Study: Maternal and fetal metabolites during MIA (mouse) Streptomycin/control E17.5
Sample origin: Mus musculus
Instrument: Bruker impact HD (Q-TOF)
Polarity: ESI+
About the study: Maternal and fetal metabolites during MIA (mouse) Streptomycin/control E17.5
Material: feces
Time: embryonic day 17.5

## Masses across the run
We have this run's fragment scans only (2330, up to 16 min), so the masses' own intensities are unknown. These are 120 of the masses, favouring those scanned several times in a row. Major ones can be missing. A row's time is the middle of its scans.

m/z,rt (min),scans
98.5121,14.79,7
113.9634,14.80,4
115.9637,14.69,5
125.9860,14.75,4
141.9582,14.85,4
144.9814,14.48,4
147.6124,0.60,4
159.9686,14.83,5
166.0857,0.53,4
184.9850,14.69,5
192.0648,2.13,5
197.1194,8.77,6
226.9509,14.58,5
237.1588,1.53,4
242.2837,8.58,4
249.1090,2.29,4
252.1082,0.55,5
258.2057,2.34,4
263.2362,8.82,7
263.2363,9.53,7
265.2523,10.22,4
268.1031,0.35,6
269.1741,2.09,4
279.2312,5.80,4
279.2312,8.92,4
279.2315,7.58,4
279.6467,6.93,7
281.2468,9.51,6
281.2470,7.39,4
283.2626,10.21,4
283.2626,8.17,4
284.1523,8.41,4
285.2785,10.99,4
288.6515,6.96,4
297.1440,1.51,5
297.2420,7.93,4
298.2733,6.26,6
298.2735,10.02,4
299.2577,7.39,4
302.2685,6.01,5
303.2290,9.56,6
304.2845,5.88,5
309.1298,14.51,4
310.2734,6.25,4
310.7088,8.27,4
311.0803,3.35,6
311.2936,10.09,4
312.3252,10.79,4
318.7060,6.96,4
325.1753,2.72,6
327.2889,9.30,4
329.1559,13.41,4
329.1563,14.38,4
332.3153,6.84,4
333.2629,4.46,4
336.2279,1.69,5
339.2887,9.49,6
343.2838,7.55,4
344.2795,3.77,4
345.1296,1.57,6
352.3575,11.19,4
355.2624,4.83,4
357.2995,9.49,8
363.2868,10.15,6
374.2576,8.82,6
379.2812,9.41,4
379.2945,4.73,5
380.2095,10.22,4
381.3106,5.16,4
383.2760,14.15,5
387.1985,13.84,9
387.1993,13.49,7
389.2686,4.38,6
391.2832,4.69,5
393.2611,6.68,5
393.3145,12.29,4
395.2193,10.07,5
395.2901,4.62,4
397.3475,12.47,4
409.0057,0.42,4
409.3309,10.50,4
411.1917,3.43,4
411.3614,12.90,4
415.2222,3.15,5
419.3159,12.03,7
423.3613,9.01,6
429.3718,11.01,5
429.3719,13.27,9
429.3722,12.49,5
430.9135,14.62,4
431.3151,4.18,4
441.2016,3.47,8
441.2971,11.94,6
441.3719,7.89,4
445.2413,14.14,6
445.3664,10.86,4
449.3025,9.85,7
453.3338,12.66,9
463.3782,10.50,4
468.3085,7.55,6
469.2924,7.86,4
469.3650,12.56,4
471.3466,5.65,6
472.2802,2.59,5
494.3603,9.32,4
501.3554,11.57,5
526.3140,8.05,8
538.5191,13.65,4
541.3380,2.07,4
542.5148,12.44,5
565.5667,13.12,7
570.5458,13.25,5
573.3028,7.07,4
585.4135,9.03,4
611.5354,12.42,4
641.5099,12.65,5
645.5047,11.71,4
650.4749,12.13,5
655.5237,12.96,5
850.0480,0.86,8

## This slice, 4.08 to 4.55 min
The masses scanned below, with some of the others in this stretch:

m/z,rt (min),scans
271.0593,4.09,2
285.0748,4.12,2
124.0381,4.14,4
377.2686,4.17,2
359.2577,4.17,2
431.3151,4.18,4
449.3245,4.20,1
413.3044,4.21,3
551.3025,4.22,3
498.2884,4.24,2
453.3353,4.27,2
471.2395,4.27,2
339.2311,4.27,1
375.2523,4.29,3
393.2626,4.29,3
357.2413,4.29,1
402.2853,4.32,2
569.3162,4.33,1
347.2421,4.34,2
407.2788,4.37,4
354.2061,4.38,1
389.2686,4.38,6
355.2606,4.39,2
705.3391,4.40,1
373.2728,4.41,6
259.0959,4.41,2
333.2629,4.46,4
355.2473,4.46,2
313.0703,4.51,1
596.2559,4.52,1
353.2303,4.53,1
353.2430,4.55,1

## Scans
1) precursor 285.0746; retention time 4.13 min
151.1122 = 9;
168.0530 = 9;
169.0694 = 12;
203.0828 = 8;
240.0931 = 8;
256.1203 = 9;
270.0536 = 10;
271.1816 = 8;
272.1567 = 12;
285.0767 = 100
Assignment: Tentative composition C16H13O5+.

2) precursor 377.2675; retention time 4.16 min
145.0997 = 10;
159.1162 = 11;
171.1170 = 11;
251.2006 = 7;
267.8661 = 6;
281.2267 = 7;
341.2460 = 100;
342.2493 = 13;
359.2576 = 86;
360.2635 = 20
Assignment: The ion is C23H37O4+. (p = 0.99).
Assigned peaks:
  359.2576 C23H35O3+ (H2O lost)
  341.2460 C23H33O2+ (2 H2O lost)
  281.2267 C21H29+
  251.2006 C16H27O2+
  171.1170 C13H15+
  159.1162 C12H15+

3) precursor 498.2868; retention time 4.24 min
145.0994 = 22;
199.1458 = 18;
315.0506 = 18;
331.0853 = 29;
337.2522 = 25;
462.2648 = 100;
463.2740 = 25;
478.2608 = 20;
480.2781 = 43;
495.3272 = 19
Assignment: The ion is C26H44NO6S+.

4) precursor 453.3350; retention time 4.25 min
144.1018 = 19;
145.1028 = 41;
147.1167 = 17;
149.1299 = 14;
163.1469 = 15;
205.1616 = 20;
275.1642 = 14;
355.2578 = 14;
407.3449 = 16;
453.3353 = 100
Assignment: Tentative composition C30H45O3+.

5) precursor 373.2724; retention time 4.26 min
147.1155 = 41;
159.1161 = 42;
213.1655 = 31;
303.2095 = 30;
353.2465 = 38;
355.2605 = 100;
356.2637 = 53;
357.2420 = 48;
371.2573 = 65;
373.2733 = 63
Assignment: The ion is C24H37O3+.

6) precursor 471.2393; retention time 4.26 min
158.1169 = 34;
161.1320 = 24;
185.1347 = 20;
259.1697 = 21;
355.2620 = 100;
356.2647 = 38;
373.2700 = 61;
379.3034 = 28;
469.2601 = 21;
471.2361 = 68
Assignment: Small ions: 161.1320 C12H17+.

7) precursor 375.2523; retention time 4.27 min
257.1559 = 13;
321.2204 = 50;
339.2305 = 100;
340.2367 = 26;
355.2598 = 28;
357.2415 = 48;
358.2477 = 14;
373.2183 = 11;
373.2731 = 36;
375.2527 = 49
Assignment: The ion is C23H35O4+. (p = 1.00).
Assigned peaks:
  375.2527 C23H35O4+ (precursor)
  357.2415 C23H33O3+ (H2O lost)
  339.2305 C23H31O2+ (2 H2O lost)
  321.2204 C23H29O+ (3 H2O lost)
Ranked candidates for C23H34O4 [M+H]+:
  0.05 Digitoxigenin, CC12CCC(O)CC1CCC1C2CCC2(C)C(C3=CC(=O)OC3)CCC12O
  0.04 CC12CCC(O)CC1CCC1C2CC(O)C2(C)C(C3=CC(=O)OC3)CCC12
  0.04 CC12CCC(O)CC1CCC1(O)C2CCC2(C)C(C3=CC(=O)OC3)CCC21
  0.04 CC(CC(=O)O)C1CCC2C3C(=O)CC4CC(=O)CCC4(C)C3CCC12C
  0.04 Calcitroate, C=C1C(=CC=C2CCCC3(C)C2CCC3C(C)CC(=O)O)CC(O)CC1O
  0.79 other

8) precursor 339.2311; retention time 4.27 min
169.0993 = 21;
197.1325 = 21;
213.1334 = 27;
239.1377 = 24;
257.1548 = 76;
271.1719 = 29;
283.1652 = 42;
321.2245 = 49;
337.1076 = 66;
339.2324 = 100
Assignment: Tentative composition C23H31O2+.

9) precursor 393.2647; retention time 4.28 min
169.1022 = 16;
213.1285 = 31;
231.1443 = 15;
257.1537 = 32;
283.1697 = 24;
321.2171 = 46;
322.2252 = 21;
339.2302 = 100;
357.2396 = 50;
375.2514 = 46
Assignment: Tentative composition C23H37O5+. This scan alone may not settle the call.

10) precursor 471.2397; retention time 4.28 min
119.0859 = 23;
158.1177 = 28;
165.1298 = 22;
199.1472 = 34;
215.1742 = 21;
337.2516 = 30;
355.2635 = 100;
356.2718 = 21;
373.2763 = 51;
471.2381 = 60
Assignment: C24H39O7S+; most likely C24H38O7S as [M+H]+. No structure assigned.

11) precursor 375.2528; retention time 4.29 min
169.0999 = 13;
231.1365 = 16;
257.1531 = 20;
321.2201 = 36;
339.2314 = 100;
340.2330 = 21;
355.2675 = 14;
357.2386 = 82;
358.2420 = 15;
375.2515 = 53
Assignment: The ion is C23H35O4+. (p = 1.00).
Assigned peaks:
  375.2515 C23H35O4+ (precursor)
  339.2314 C23H31O2+ (2 H2O lost)
  321.2201 C23H29O+ (3 H2O lost)
  257.1531 C17H21O2+
  231.1365 C15H19O2+
  169.0999 C13H13+
Ranked candidates for C23H34O4 [M+H]+:
  0.05 Digitoxigenin, CC12CCC(O)CC1CCC1C2CCC2(C)C(C3=CC(=O)OC3)CCC12O
  0.04 CC12CCC(O)CC1CCC1C2CC(O)C2(C)C(C3=CC(=O)OC3)CCC12
  0.04 CC12CCC(O)CC1CCC1(O)C2CCC2(C)C(C3=CC(=O)OC3)CCC21
  0.04 CC(CC(=O)O)C1CCC2C3C(=O)CC4CC(=O)CCC4(C)C3CCC12C
  0.04 Calcitroate, C=C1C(=CC=C2CCCC3(C)C2CCC3C(C)CC(=O)O)CC(O)CC1O
  0.79 other

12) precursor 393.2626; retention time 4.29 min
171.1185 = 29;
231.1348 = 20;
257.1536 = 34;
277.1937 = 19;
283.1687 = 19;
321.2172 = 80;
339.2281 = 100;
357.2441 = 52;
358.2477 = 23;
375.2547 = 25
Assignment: The ion is C23H37O5+. This scan alone may not settle the call.

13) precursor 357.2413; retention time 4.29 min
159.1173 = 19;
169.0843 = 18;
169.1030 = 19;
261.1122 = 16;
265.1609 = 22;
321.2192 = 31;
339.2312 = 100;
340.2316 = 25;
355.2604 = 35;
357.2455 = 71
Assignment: Losses from the precursor: H2O to 339.2312, 2 H2O to 321.2192.

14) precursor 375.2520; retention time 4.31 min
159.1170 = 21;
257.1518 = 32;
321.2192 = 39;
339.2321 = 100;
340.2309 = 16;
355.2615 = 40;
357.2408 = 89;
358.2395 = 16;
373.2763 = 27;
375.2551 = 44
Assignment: The ion is C23H35O4+. (p = 1.00).
Assigned peaks:
  375.2551 C23H35O4+ (precursor)
  357.2408 C23H33O3+ (H2O lost)
  339.2321 C23H31O2+ (2 H2O lost)
  321.2192 C23H29O+ (3 H2O lost)
  257.1518 C17H21O2+
  159.1170 C12H15+
Ranked candidates for C23H34O4 [M+H]+:
  0.05 Digitoxigenin, CC12CCC(O)CC1CCC1C2CCC2(C)C(C3=CC(=O)OC3)CCC12O
  0.04 CC12CCC(O)CC1CCC1C2CC(O)C2(C)C(C3=CC(=O)OC3)CCC12
  0.04 CC12CCC(O)CC1CCC1(O)C2CCC2(C)C(C3=CC(=O)OC3)CCC21
  0.04 CC(CC(=O)O)C1CCC2C3C(=O)CC4CC(=O)CCC4(C)C3CCC12C
  0.04 Calcitroate, C=C1C(=CC=C2CCCC3(C)C2CCC3C(C)CC(=O)O)CC(O)CC1O
  0.79 other

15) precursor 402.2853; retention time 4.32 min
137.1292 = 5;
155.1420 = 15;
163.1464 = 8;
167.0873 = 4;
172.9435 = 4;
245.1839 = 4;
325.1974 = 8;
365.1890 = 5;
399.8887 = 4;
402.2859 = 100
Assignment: Unassigned.

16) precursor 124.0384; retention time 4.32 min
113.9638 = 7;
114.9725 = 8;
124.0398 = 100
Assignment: Tentative composition C6H6NO2+. This scan alone may not settle the call.

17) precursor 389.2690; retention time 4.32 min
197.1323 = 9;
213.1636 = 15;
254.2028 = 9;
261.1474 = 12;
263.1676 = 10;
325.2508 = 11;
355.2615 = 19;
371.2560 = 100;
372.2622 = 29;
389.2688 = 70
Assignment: C24H37O4+; most likely C24H36O4 as [M+H]+. No structure assigned. (p = 0.70). Likely class: Steroids and steroid derivatives.
Assigned peaks:
  389.2688 C24H37O4+ (precursor)
  371.2560 C24H35O3+ (H2O lost)
  325.2508 C23H33O+ (CH2O2 + H2O lost)
  261.1474 C16H21O3+
  213.1636 C16H21+
  197.1323 C15H17+
Ranked candidates for C24H36O4 [M+H]+:
  0.24 3,12-Diketocholanic acid, CC(CCC(=O)O)C1CCC2C3CCC4CC(=O)CCC4(C)C3CC(=O)C12C
  0.03 3alpha-Hydroxy-12-oxo-5beta-chol-8-en-24-oic Acid, CC(CCC(=O)O)C1CCC2C3=C(CC(=O)C21C)C1(C)CCC(O)CC1CC3
  0.03 3,11-Dioxo-5beta-cholan-24-oic Acid, CC(CCC(=O)O)C1CCC2C3CCC4CC(=O)CCC4(C)C3C(=O)CC12C
  0.70 other

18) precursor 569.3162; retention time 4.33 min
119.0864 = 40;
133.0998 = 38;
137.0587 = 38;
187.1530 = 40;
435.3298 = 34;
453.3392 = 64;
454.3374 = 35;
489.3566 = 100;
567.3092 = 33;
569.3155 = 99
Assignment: No confident match or formula.

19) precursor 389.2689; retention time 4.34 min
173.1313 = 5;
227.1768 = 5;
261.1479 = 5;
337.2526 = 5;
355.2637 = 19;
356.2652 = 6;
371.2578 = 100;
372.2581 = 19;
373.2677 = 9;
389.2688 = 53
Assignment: C24H37O4+; most likely C24H36O4 as [M+H]+. No structure assigned. (p = 0.74).
Assigned peaks:
  389.2688 C24H37O4+ (precursor)
  371.2578 C24H35O3+ (H2O lost)
  261.1479 C16H21O3+
  173.1313 C13H17+

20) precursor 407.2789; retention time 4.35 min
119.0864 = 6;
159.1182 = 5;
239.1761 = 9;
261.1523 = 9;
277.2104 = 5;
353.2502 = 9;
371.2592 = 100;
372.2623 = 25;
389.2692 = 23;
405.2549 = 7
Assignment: C24H39O5+; most likely C24H38O5 as [M+H]+. No structure assigned.

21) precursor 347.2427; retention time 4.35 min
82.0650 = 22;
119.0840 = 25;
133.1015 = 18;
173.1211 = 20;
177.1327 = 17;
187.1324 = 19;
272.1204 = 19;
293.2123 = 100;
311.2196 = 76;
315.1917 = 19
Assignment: Tentative composition C18H35O6+. Much of the strong signal is not assigned to this ion.

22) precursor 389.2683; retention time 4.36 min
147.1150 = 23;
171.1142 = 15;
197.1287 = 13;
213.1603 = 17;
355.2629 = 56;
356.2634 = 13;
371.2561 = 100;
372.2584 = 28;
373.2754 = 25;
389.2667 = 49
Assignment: Comes out with scan 20, and the two masses fit one molecule, C24H38O5, as [M+H]+ there and [M+H-H2O]+ here. The ion is then C24H37O4+.

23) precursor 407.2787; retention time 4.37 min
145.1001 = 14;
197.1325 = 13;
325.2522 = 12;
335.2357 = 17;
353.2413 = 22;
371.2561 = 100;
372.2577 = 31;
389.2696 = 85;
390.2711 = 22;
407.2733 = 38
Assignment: The ion is C24H39O5+. (p = 1.00). Likely class: Steroids and steroid derivatives.
Assigned peaks:
  407.2733 C24H39O5+ (precursor)
  389.2696 C24H37O4+ (H2O lost)
  371.2561 C24H35O3+ (2 H2O lost)
  335.2357 C24H31O+
  325.2522 C23H33O+
  197.1325 C15H17+
  145.1001 C11H13+

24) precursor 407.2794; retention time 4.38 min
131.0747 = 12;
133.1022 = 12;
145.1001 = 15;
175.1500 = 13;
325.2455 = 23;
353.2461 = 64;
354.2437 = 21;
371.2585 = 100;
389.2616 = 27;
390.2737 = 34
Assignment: The ion is C24H39O5+. (p = 0.98). Likely class: Steroids and steroid derivatives.
Assigned peaks:
  390.2737 C24H38O4+•
  371.2585 C24H35O3+ (2 H2O lost)
  353.2461 C24H33O2+ (3 H2O lost)
  145.1001 C11H13+
Ranked candidates for C24H38O5 [M+H]+:
  0.07 7-Ketodeoxycholic acid, CC(CCC(=O)O)C1CCC2C3C(=O)CC4CC(O)CCC4(C)C3CC(O)C12C
  0.05 3alpha,12beta-Dihydroxy-11-oxo-5beta-cholan-24-oic Acid, CC(CCC(=O)O)C1CCC2C3CCC4CC(O)CCC4(C)C3C(=O)C(O)C12C
  0.05 3alpha,9alpha-Dihydroxy-11-oxo-5beta-cholan-24-oic Acid, CC(CCC(=O)O)C1CCC2C3CCC4CC(O)CCC4(C)C3(O)C(=O)CC12C
  0.83 other

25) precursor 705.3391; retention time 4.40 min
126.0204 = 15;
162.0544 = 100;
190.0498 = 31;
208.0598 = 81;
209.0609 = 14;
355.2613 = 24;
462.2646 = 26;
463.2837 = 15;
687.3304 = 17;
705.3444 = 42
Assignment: Losses from the precursor: H2O to 687.3304.

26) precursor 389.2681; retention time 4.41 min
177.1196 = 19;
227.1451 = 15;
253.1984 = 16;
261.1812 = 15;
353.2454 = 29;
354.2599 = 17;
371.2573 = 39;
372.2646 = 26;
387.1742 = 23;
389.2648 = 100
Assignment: Comes out with scan 20, and together they fit one molecule, C24H38O5, as [M+H]+ there and [M+H-H2O]+ here. Going by this scan only: Formula candidates: C24H37O4+ 0.63. Under C24H37O4+: fragment formulas: 371.2573 C24H35O3+, 353.2454 C24H33O2+. Losses from the precursor: H2O to 371.2573, 2 H2O to 353.2454.

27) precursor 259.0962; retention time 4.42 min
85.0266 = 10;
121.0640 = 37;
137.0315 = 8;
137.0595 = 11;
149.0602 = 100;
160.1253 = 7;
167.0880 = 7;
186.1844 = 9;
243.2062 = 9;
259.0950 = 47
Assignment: C15H15O4+; most likely C15H14O4 as [M+H]+. No structure assigned. This scan alone may not settle the call. (p = 0.74).
Assigned peaks:
  259.0950 C15H15O4+ (precursor)
  149.0602 C9H9O2+
  137.0595 C8H9O2+
  121.0640 C8H9O+
Ranked candidates for C15H14O4 [M+H]+:
  0.15 Davidigenin, O=C(CCc1ccc(O)cc1)c1ccc(O)cc1O
  0.85 other

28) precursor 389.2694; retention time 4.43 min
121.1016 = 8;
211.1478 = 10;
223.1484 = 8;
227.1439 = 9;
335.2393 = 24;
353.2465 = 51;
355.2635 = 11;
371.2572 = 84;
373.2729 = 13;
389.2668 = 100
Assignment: Elutes with scan 20, and the two masses fit one molecule, C24H38O5, as [M+H]+ there and [M+H-H2O]+ here. So this ion is probably C24H37O4+.
Assigned peaks:
  389.2668 C24H37O4+ (precursor)
  371.2572 C24H35O3+ (H2O lost)
  353.2465 C24H33O2+ (2 H2O lost)
  211.1478 C16H19+
  121.1016 C9H13+
Ranked candidates for C24H36O4 [M+H]+:
  0.16 3,12-Diketocholanic acid, CC(CCC(=O)O)C1CCC2C3CCC4CC(=O)CCC4(C)C3CC(=O)C12C
  0.05 7alpha-hydroxy-3-oxochol-4-en-24-oate, CC(CCC(=O)O)C1CCC2C3C(O)CC4=CC(=O)CCC4(C)C3CCC12C
  0.04 3beta-Hydroxy-11-oxo-5beta-chol-8-en-24-oic Acid, CC(CCC(=O)O)C1CCC2C3=C(C(=O)CC21C)C1(C)CCC(O)CC1CC3
  0.04 3,7-Diketocholanic acid, CC(CCC(=O)O)C1CCC2C3C(=O)CC4CC(=O)CCC4(C)C3CCC12C
  0.71 other

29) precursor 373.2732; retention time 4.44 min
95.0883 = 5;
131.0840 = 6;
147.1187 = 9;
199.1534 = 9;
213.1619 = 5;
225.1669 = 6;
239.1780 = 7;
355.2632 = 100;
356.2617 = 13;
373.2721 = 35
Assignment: C24H37O3+; most likely C24H36O3 as [M+H]+. No structure assigned. (p = 0.81).
Assigned peaks:
  373.2721 C24H37O3+ (precursor)
  355.2632 C24H35O2+ (H2O lost)
  239.1780 C18H23+

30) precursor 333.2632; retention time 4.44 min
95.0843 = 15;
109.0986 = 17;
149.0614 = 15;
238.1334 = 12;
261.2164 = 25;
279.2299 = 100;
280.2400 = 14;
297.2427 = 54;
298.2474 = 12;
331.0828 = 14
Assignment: C18H37O5+; most likely C18H36O5 as [M+H]+. No structure assigned. (p = 0.77).
Assigned peaks:
  297.2427 C18H33O3+ (2 H2O lost)
  279.2299 C18H31O2+ (3 H2O lost)
  95.0843 C7H11+

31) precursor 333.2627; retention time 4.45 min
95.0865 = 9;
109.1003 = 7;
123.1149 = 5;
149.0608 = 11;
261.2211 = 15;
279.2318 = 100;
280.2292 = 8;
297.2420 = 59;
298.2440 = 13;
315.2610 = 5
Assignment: C18H37O5+; most likely C18H36O5 as [M+H]+. No structure assigned. This scan alone may not settle the call. (p = 0.72).
Assigned peaks:
  297.2420 C18H33O3+ (2 H2O lost)
  279.2318 C18H31O2+ (3 H2O lost)
  261.2211 C18H29O+
  109.1003 C8H13+

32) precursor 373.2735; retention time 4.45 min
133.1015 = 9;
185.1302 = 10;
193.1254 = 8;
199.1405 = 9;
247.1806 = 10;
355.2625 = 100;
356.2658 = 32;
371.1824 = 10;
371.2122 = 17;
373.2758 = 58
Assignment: Losses from the precursor: H2O to 355.2625. Small ions: 133.1015 C10H13+.

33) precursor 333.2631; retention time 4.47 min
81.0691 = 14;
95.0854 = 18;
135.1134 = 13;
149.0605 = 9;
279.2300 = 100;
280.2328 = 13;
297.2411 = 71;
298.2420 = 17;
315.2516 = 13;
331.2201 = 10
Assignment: C18H37O5+; most likely C18H36O5 as [M+H]+. No structure assigned. (p = 0.94).
Assigned peaks:
  315.2516 C18H35O4+ (H2O lost)
  297.2411 C18H33O3+ (2 H2O lost)
  279.2300 C18H31O2+ (3 H2O lost)
  95.0854 C7H11+
  81.0691 C6H9+

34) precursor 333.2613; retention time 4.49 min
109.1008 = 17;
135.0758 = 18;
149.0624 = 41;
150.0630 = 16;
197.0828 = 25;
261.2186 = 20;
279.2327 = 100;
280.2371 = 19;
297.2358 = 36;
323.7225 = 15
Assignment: Tentative composition C18H37O5+. This scan alone may not settle the call. Much of the strong signal is not assigned to this ion.

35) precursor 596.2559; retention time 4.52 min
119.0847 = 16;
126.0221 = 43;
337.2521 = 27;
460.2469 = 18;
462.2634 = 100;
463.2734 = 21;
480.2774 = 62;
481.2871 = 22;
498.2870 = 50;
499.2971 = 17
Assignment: Tentatively 3-Sulfocholyltaurine, CC(CCC(=O)NCCS(=O)(=O)O)C1CCC2C3C(O)CC4CC(OS(=O)(=O)O)CCC4(C)C3CC(O)C12C or a related isomer (C26H45NO10S2, [M+H]+). (p = 0.51).
Assigned peaks:
  499.2971 C26H45NO6S+•
  498.2870 C26H44NO6S+ (H2O4S lost)
  463.2734 C23H43O7S+
  460.2469 C23H40O7S+•
  337.2521 C24H33O+
  126.0221 C2H8NO3S+
  119.0847 C9H11+
Ranked candidates for C26H45NO10S2 [M+H]+:
  0.16 3-Sulfocholyltaurine, CC(CCC(=O)NCCS(=O)(=O)O)C1CCC2C3C(O)CC4CC(OS(=O)(=O)O)CCC4(C)C3CC(O)C12C
  0.07 CC(CCC(=O)NCCS(=O)(=O)O)C1CCC2C3C(OS(=O)(=O)O)CC4CC(O)CCC4(C)C3CC(O)C12C
  0.03 CC(CCC(=O)NCCS(=O)(=O)O)C1CCC2C3C(OS(=O)(=O)O)C(O)C4CC(O)CCC4(C)C3CCC12C
  0.74 other

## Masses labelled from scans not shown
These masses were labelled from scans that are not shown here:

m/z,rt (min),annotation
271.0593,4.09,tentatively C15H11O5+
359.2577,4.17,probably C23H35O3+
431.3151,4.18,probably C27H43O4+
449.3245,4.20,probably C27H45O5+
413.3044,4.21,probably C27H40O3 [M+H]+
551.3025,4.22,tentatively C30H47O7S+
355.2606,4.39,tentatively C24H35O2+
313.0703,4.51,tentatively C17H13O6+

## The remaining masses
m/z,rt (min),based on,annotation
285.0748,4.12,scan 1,tentatively C16H13O5+
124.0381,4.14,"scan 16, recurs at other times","tentatively C6H6NO2+ (perhaps background, or a peak's tail)"
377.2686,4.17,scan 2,C23H37O4+
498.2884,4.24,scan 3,probably C26H44NO6S+
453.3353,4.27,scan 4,tentatively C30H45O3+
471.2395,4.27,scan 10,probably C24H38O7S [M+H]+
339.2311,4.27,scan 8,tentatively C23H31O2+
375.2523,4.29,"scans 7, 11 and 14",C23H35O4+
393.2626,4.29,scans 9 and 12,tentatively C23H37O5+
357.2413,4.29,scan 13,unlabelled
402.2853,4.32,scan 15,unlabelled
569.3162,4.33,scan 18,unlabelled
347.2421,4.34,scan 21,tentatively C18H35O6+ (the spectrum may be mixed)
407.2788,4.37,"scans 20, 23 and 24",probably C24H38O5 [M+H]+
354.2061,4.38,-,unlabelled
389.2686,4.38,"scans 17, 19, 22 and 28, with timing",probably [M+H-H2O]+ of the molecule that gives 407.2788 (C24H38O5)
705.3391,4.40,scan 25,unlabelled
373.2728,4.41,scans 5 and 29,probably C24H36O3 [M+H]+
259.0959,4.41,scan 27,probably C15H14O4 [M+H]+
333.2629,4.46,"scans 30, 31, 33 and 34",probably C18H36O5 [M+H]+
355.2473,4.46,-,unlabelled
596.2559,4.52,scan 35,"tentatively 3-Sulfocholyltaurine or an isomer, C26H45NO10S2 [M+H]+"
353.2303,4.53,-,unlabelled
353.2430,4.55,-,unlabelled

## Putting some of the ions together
- At 4.37 min, 2 masses probably come from one molecule, C24H38O5: 407.2788 [M+H]+ and 389.2686 [M+H-H2O]+.